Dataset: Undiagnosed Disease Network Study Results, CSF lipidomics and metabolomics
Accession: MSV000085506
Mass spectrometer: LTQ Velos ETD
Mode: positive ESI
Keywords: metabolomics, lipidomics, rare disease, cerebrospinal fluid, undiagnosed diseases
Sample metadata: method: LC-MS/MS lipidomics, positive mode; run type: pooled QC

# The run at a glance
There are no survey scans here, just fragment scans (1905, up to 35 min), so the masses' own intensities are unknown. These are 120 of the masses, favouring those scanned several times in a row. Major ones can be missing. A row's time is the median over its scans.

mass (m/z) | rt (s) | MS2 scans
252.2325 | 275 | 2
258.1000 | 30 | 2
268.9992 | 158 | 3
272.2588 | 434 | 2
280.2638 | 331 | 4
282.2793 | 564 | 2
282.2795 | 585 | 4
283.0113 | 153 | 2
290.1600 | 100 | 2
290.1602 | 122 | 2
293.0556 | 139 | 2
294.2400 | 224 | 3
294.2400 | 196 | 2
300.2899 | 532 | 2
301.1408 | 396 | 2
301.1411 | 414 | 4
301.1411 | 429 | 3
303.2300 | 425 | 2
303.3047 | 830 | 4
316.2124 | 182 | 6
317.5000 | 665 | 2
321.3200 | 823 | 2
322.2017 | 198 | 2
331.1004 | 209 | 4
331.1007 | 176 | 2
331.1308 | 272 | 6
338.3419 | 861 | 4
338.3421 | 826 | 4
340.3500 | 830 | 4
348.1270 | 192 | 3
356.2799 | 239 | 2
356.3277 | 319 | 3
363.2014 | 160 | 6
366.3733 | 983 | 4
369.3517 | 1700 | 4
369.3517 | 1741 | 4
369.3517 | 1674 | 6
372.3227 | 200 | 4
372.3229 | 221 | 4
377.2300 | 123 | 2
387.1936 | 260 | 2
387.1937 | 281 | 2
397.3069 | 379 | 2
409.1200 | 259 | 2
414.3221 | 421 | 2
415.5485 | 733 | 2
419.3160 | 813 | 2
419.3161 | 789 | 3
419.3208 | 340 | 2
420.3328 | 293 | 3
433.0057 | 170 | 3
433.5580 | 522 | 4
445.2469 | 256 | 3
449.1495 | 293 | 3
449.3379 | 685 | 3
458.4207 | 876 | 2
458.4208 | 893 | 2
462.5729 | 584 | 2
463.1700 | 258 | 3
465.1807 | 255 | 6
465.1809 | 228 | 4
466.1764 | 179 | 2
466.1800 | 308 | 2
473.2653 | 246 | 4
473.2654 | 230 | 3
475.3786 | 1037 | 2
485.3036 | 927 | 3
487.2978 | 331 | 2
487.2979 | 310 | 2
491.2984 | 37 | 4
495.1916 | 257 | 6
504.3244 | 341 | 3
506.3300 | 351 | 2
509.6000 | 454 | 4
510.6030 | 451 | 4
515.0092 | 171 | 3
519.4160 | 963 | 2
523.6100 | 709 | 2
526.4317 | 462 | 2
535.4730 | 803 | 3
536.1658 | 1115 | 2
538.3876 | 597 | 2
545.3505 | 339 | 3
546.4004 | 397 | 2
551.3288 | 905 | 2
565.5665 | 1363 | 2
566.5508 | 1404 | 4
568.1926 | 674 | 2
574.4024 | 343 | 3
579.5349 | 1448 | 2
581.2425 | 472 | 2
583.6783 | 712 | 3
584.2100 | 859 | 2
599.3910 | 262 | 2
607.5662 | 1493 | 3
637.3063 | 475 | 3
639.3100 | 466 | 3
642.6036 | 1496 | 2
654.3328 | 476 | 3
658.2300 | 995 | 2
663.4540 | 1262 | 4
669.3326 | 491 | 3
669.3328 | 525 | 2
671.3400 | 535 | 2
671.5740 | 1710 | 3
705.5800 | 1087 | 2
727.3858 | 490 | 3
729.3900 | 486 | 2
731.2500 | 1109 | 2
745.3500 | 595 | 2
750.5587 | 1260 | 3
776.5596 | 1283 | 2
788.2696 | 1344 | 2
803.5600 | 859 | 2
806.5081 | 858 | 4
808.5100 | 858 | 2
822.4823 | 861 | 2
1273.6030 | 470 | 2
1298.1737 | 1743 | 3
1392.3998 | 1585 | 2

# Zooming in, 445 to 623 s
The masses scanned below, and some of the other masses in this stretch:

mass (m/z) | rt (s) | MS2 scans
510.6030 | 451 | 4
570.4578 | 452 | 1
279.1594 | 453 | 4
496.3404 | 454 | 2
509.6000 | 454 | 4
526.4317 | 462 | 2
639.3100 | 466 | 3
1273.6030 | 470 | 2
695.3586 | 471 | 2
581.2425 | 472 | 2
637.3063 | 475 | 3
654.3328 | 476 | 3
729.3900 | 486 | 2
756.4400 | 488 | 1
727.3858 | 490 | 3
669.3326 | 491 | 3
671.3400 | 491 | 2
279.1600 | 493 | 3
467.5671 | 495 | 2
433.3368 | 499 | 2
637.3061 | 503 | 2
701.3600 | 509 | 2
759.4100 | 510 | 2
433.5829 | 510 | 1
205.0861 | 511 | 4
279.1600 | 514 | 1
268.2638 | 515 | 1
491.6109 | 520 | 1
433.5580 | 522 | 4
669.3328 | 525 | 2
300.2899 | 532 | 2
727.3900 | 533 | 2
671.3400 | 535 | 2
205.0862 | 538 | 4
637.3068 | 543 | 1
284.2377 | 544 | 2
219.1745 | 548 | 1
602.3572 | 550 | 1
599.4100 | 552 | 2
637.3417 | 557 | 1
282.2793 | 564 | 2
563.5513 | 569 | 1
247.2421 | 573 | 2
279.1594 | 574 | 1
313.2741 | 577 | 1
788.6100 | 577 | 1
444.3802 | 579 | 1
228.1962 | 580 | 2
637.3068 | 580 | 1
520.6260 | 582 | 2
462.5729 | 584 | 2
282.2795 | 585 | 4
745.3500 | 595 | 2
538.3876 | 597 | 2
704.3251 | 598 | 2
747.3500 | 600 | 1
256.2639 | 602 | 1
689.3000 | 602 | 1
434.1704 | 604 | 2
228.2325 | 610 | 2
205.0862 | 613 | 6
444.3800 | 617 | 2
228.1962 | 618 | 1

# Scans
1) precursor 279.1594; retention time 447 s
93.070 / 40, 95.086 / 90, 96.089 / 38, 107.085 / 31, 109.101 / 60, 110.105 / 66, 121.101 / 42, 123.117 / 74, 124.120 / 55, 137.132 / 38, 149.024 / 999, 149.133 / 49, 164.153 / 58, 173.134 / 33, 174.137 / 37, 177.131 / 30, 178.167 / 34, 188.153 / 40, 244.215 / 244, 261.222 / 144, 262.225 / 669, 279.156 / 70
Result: Ion C16H23O4+, likely [M+H]+ of C16H22O4; structure open.

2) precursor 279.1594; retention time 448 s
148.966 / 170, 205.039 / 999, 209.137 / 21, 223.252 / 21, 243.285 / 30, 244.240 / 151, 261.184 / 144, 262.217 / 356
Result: The ion is C16H23O4+. This scan alone may not settle the call. Much of the strong signal is not assigned to this ion.

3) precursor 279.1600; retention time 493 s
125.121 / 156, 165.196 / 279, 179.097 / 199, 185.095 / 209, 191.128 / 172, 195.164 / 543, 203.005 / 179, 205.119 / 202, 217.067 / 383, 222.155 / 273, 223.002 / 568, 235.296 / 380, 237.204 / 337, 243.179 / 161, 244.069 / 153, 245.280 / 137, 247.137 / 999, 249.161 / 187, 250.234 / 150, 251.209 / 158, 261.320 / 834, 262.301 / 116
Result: Ion formula probably C16H23O4+. This scan alone may not settle the call.

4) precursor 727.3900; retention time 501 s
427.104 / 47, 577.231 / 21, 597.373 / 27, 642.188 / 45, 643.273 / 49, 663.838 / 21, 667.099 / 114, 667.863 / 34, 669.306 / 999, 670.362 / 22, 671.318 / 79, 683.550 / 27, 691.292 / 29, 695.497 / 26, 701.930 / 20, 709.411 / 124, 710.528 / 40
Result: Formula: undetermined. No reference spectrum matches.

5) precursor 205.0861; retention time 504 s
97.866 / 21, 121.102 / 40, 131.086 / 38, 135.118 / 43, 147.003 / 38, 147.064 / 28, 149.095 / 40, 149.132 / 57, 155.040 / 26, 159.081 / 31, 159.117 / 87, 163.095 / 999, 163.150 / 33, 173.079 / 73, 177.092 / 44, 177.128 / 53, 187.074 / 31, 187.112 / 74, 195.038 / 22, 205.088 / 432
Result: Ion formula probably C12H13O3+. This scan alone may not settle the call.

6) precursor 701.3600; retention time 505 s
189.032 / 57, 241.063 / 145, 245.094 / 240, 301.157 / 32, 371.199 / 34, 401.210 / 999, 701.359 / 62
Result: Fragments: 401.210 C20H34O6P+, 245.094 C11H18O4P+. Ion formula probably C35H59O10P2+.

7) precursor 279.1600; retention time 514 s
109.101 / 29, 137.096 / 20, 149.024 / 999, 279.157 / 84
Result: Tentatively Dibutyl phthalate, CCCCOC(=O)c1ccccc1C(=O)OCCCC or a related isomer (C16H22O4, [M+H]+). Likely class: Benzene and substituted derivatives.

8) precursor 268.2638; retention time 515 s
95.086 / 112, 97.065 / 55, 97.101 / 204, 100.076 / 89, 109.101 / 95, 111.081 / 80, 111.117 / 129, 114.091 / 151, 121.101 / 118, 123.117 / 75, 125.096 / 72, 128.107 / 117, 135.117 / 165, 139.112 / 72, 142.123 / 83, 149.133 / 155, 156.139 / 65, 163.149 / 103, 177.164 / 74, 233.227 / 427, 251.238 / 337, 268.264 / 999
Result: Precursor loses NH3 to 251.238, H2O + NH3 to 233.227. Assigned product ions: 251.238 C17H31O+, 233.227 C17H29+, 135.117 C10H15+, 114.091 C6H12NO+, 111.117 C8H15+, 97.101 C7H13+. A weak lead: FA 17:1 amide, C17H33NO, [M+H]+.

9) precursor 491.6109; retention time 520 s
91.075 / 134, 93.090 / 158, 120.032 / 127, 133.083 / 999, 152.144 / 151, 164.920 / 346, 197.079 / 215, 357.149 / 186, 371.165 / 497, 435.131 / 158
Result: Fragments with one fitting formula: 152.144 C10H18N+, 91.075 C4H11O2+. Formula: undetermined. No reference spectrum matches.

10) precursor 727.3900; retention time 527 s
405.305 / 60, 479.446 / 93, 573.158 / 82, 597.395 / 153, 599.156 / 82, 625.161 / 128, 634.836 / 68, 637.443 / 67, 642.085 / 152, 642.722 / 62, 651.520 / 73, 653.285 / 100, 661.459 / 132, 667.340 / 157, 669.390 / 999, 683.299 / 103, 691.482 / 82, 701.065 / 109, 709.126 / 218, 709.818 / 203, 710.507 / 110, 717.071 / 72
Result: Formula: undetermined. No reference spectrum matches.

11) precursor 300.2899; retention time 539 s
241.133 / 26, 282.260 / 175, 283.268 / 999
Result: The ion is C18H38NO2+.

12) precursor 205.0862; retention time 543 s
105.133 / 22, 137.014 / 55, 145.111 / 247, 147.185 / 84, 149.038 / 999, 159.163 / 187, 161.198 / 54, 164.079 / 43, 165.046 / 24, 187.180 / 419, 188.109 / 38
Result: Ion formula probably C12H13O3+.

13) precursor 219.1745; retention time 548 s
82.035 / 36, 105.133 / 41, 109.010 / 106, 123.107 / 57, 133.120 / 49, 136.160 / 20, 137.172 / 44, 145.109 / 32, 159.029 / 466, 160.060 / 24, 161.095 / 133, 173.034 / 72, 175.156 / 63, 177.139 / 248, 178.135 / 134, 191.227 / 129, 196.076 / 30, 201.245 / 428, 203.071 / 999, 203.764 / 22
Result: Ion formula probably C15H23O+. This scan alone may not settle the call.

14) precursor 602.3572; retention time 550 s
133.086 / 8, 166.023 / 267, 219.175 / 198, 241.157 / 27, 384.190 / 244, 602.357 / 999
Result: Assigned product ions: 219.175 C15H23O+, 166.023 C4H5N3NaO3+. [M+Na]+ of C34H49N3O5, probably Cn1c(=O)n(Cc2cc(C(C)(C)C)c(O)c(C(C)(C)C)c2)c(=O)n(Cc2cc(C(C)(C)C)c(O)c(C(C)(C)C)c2)c1=O. Likely class: Benzene and substituted derivatives.
Possible structures for C34H49N3O5 [M+Na]+ (probability):
- Cn1c(=O)n(Cc2cc(C(C)(C)C)c(O)c(C(C)(C)C)c2)c(=O)n(Cc2cc(C(C)(C)C)c(O)c(C(C)(C)C)c2)c1=O (0.77)
- not listed (0.23)

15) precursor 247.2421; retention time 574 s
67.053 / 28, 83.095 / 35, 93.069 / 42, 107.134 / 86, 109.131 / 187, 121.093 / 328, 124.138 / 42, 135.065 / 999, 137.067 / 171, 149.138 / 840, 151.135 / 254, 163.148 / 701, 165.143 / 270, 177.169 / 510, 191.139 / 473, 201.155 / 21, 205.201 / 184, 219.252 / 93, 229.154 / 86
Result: Ion formula probably C18H31+. Much of the strong signal is not assigned to this ion.

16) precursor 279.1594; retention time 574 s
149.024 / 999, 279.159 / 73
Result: Ion C16H23O4+, likely [M+H]+ of C16H22O4; structure open. Likely class: Benzene and substituted derivatives.

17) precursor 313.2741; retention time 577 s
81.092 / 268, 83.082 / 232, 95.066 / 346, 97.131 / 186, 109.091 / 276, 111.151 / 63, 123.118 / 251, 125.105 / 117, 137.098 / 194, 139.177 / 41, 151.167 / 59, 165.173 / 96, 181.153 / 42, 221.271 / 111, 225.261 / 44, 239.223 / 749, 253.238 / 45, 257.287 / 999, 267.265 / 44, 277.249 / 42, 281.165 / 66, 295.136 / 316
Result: Ion formula probably C19H37O3+.

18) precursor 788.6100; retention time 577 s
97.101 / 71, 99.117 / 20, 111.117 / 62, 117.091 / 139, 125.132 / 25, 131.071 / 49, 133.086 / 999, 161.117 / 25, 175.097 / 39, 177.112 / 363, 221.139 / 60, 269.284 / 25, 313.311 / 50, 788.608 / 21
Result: Peaks explained: 221.139 C10H21O5+, 177.112 C8H17O4+, 133.086 C6H13O3+, 117.091 C6H13O2+, 111.117 C8H15+, 97.101 C7H13+. Tentatively CCCCCCCCCCCCCCCCOCCOCCOCCOCCOCCOCCOCCOCCOCCOCCOCCOCCO or a related isomer (C40H82O13, [M+NH4]+). Likely class: Organooxygen compounds.

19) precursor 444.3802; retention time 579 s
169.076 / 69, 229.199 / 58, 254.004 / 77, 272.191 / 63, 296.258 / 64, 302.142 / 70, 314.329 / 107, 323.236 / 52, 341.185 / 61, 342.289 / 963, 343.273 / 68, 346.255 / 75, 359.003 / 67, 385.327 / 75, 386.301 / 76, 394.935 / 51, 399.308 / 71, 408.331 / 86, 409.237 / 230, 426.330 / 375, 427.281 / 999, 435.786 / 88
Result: Ion formula probably C24H50N3O4+. This scan alone may not settle the call.

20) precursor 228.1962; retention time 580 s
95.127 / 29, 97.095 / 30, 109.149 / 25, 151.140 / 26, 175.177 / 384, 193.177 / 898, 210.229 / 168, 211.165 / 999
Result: The ion is C13H26NO2+. This scan alone may not settle the call. Much of the strong signal is not assigned to this ion.

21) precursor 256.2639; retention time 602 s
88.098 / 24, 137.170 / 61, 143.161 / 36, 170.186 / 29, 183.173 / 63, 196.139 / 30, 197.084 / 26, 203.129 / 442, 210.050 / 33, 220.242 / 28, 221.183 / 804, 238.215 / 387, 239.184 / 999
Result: Ion formula probably C16H34NO+. This scan alone may not settle the call.

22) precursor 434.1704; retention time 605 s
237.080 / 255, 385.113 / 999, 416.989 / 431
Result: Ion formula probably C22H26F2N3O2S+. This scan alone may not settle the call. Much of the strong signal is not assigned to this ion.

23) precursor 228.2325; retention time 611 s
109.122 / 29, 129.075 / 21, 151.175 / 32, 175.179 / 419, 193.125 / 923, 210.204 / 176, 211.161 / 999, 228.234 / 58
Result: Ion formula probably C14H30NO+. This scan alone may not settle the call. Much of the strong signal is not assigned to this ion.

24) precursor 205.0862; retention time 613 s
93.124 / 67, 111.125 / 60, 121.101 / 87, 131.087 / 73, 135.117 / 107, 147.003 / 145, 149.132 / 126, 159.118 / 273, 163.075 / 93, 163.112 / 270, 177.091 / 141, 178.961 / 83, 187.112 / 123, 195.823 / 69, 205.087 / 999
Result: Precursor loses CO to 177.091, C2H2O to 163.075, C2H2O3 to 131.087. Ion formula probably C12H13O3+. This scan alone may not settle the call.

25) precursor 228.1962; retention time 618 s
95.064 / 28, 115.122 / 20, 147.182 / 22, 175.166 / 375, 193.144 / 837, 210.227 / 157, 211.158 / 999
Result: Ion formula probably C13H26NO2+. This scan alone may not settle the call.

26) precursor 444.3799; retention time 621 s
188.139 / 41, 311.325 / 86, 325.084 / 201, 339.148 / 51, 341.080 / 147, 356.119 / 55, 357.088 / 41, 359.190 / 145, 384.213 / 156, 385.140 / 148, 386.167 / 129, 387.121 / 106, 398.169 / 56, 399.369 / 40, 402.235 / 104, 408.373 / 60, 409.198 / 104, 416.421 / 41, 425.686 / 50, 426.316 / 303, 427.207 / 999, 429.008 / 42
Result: Likely siloxane background ion. This scan alone may not settle the call.

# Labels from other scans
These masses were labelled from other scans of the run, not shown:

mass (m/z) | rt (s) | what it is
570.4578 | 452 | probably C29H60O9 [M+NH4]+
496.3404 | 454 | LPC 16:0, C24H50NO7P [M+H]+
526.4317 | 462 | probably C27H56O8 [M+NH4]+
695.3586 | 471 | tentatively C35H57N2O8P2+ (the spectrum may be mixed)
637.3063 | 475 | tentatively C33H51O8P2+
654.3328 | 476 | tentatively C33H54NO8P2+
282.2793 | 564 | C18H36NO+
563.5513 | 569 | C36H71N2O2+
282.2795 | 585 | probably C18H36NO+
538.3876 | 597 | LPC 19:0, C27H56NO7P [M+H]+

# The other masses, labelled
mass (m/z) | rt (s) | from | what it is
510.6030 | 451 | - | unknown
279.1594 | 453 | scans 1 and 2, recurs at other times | probably C16H22O4 [M+H]+ (perhaps background, or a peak's tail)
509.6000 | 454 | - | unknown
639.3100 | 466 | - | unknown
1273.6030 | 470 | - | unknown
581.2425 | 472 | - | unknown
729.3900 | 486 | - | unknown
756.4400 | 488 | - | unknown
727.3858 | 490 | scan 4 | unknown
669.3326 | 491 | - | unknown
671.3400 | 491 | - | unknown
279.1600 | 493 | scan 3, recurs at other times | tentatively C16H23O4+ (perhaps background, or a peak's tail)
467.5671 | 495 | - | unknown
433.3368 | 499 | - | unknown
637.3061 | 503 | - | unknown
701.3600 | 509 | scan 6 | tentatively C35H59O10P2+
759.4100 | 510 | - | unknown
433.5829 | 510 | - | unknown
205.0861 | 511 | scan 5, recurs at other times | tentatively C12H13O3+ (perhaps background, or a peak's tail)
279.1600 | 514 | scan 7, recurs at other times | tentatively Dibutyl phthalate or an isomer, C16H22O4 [M+H]+, usually a lab contaminant (perhaps background, or a peak's tail)
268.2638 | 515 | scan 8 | tentatively FA 17:1 amide, C17H33NO [M+H]+, usually a lab contaminant
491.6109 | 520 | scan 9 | unknown
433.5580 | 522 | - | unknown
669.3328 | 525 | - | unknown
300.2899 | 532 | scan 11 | probably C18H38NO2+
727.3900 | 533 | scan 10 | unknown
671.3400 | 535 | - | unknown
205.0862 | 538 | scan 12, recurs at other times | tentatively C12H13O3+ (perhaps background, or a peak's tail)
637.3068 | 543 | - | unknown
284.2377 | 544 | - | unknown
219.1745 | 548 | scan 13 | tentatively C15H23O+
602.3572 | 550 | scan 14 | likely Cn1c(=O)n(Cc2cc(C(C)(C)C)c(O)c(C(C)(C)C)c2)c(=O)n(Cc2cc(C(C)(C)C)c(O)c(C(C)(C)C)c2)c1=O, C34H49N3O5 [M+Na]+, usually a lab contaminant
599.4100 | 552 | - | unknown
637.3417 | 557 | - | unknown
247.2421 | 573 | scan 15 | tentatively C18H31+ (the spectrum may be mixed)
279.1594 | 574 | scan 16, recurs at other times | probably C16H22O4 [M+H]+ (perhaps background, or a peak's tail)
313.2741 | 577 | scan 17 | tentatively C19H37O3+
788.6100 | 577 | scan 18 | tentatively CCCCCCCCCCCCCCCCOCCOCCOCCOCCOCCOCCOCCOCCOCCOCCOCCOCCO or an isomer, C40H82O13 [M+NH4]+, usually a lab contaminant
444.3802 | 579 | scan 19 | tentatively C24H50N3O4+
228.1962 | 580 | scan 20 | probably C13H26NO2+ (the spectrum may be mixed)
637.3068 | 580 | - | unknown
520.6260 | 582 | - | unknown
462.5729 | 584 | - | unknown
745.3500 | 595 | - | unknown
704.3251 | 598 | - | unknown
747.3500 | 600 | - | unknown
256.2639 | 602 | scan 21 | tentatively C16H34NO+
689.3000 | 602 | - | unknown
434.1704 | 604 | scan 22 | tentatively C22H26F2N3O2S+ (the spectrum may be mixed)
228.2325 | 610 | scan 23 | tentatively C14H30NO+ (the spectrum may be mixed)
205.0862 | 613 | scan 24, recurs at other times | tentatively C12H13O3+ (perhaps background, or a peak's tail)
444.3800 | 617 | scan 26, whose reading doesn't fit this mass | unknown
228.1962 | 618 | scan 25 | tentatively C13H26NO2+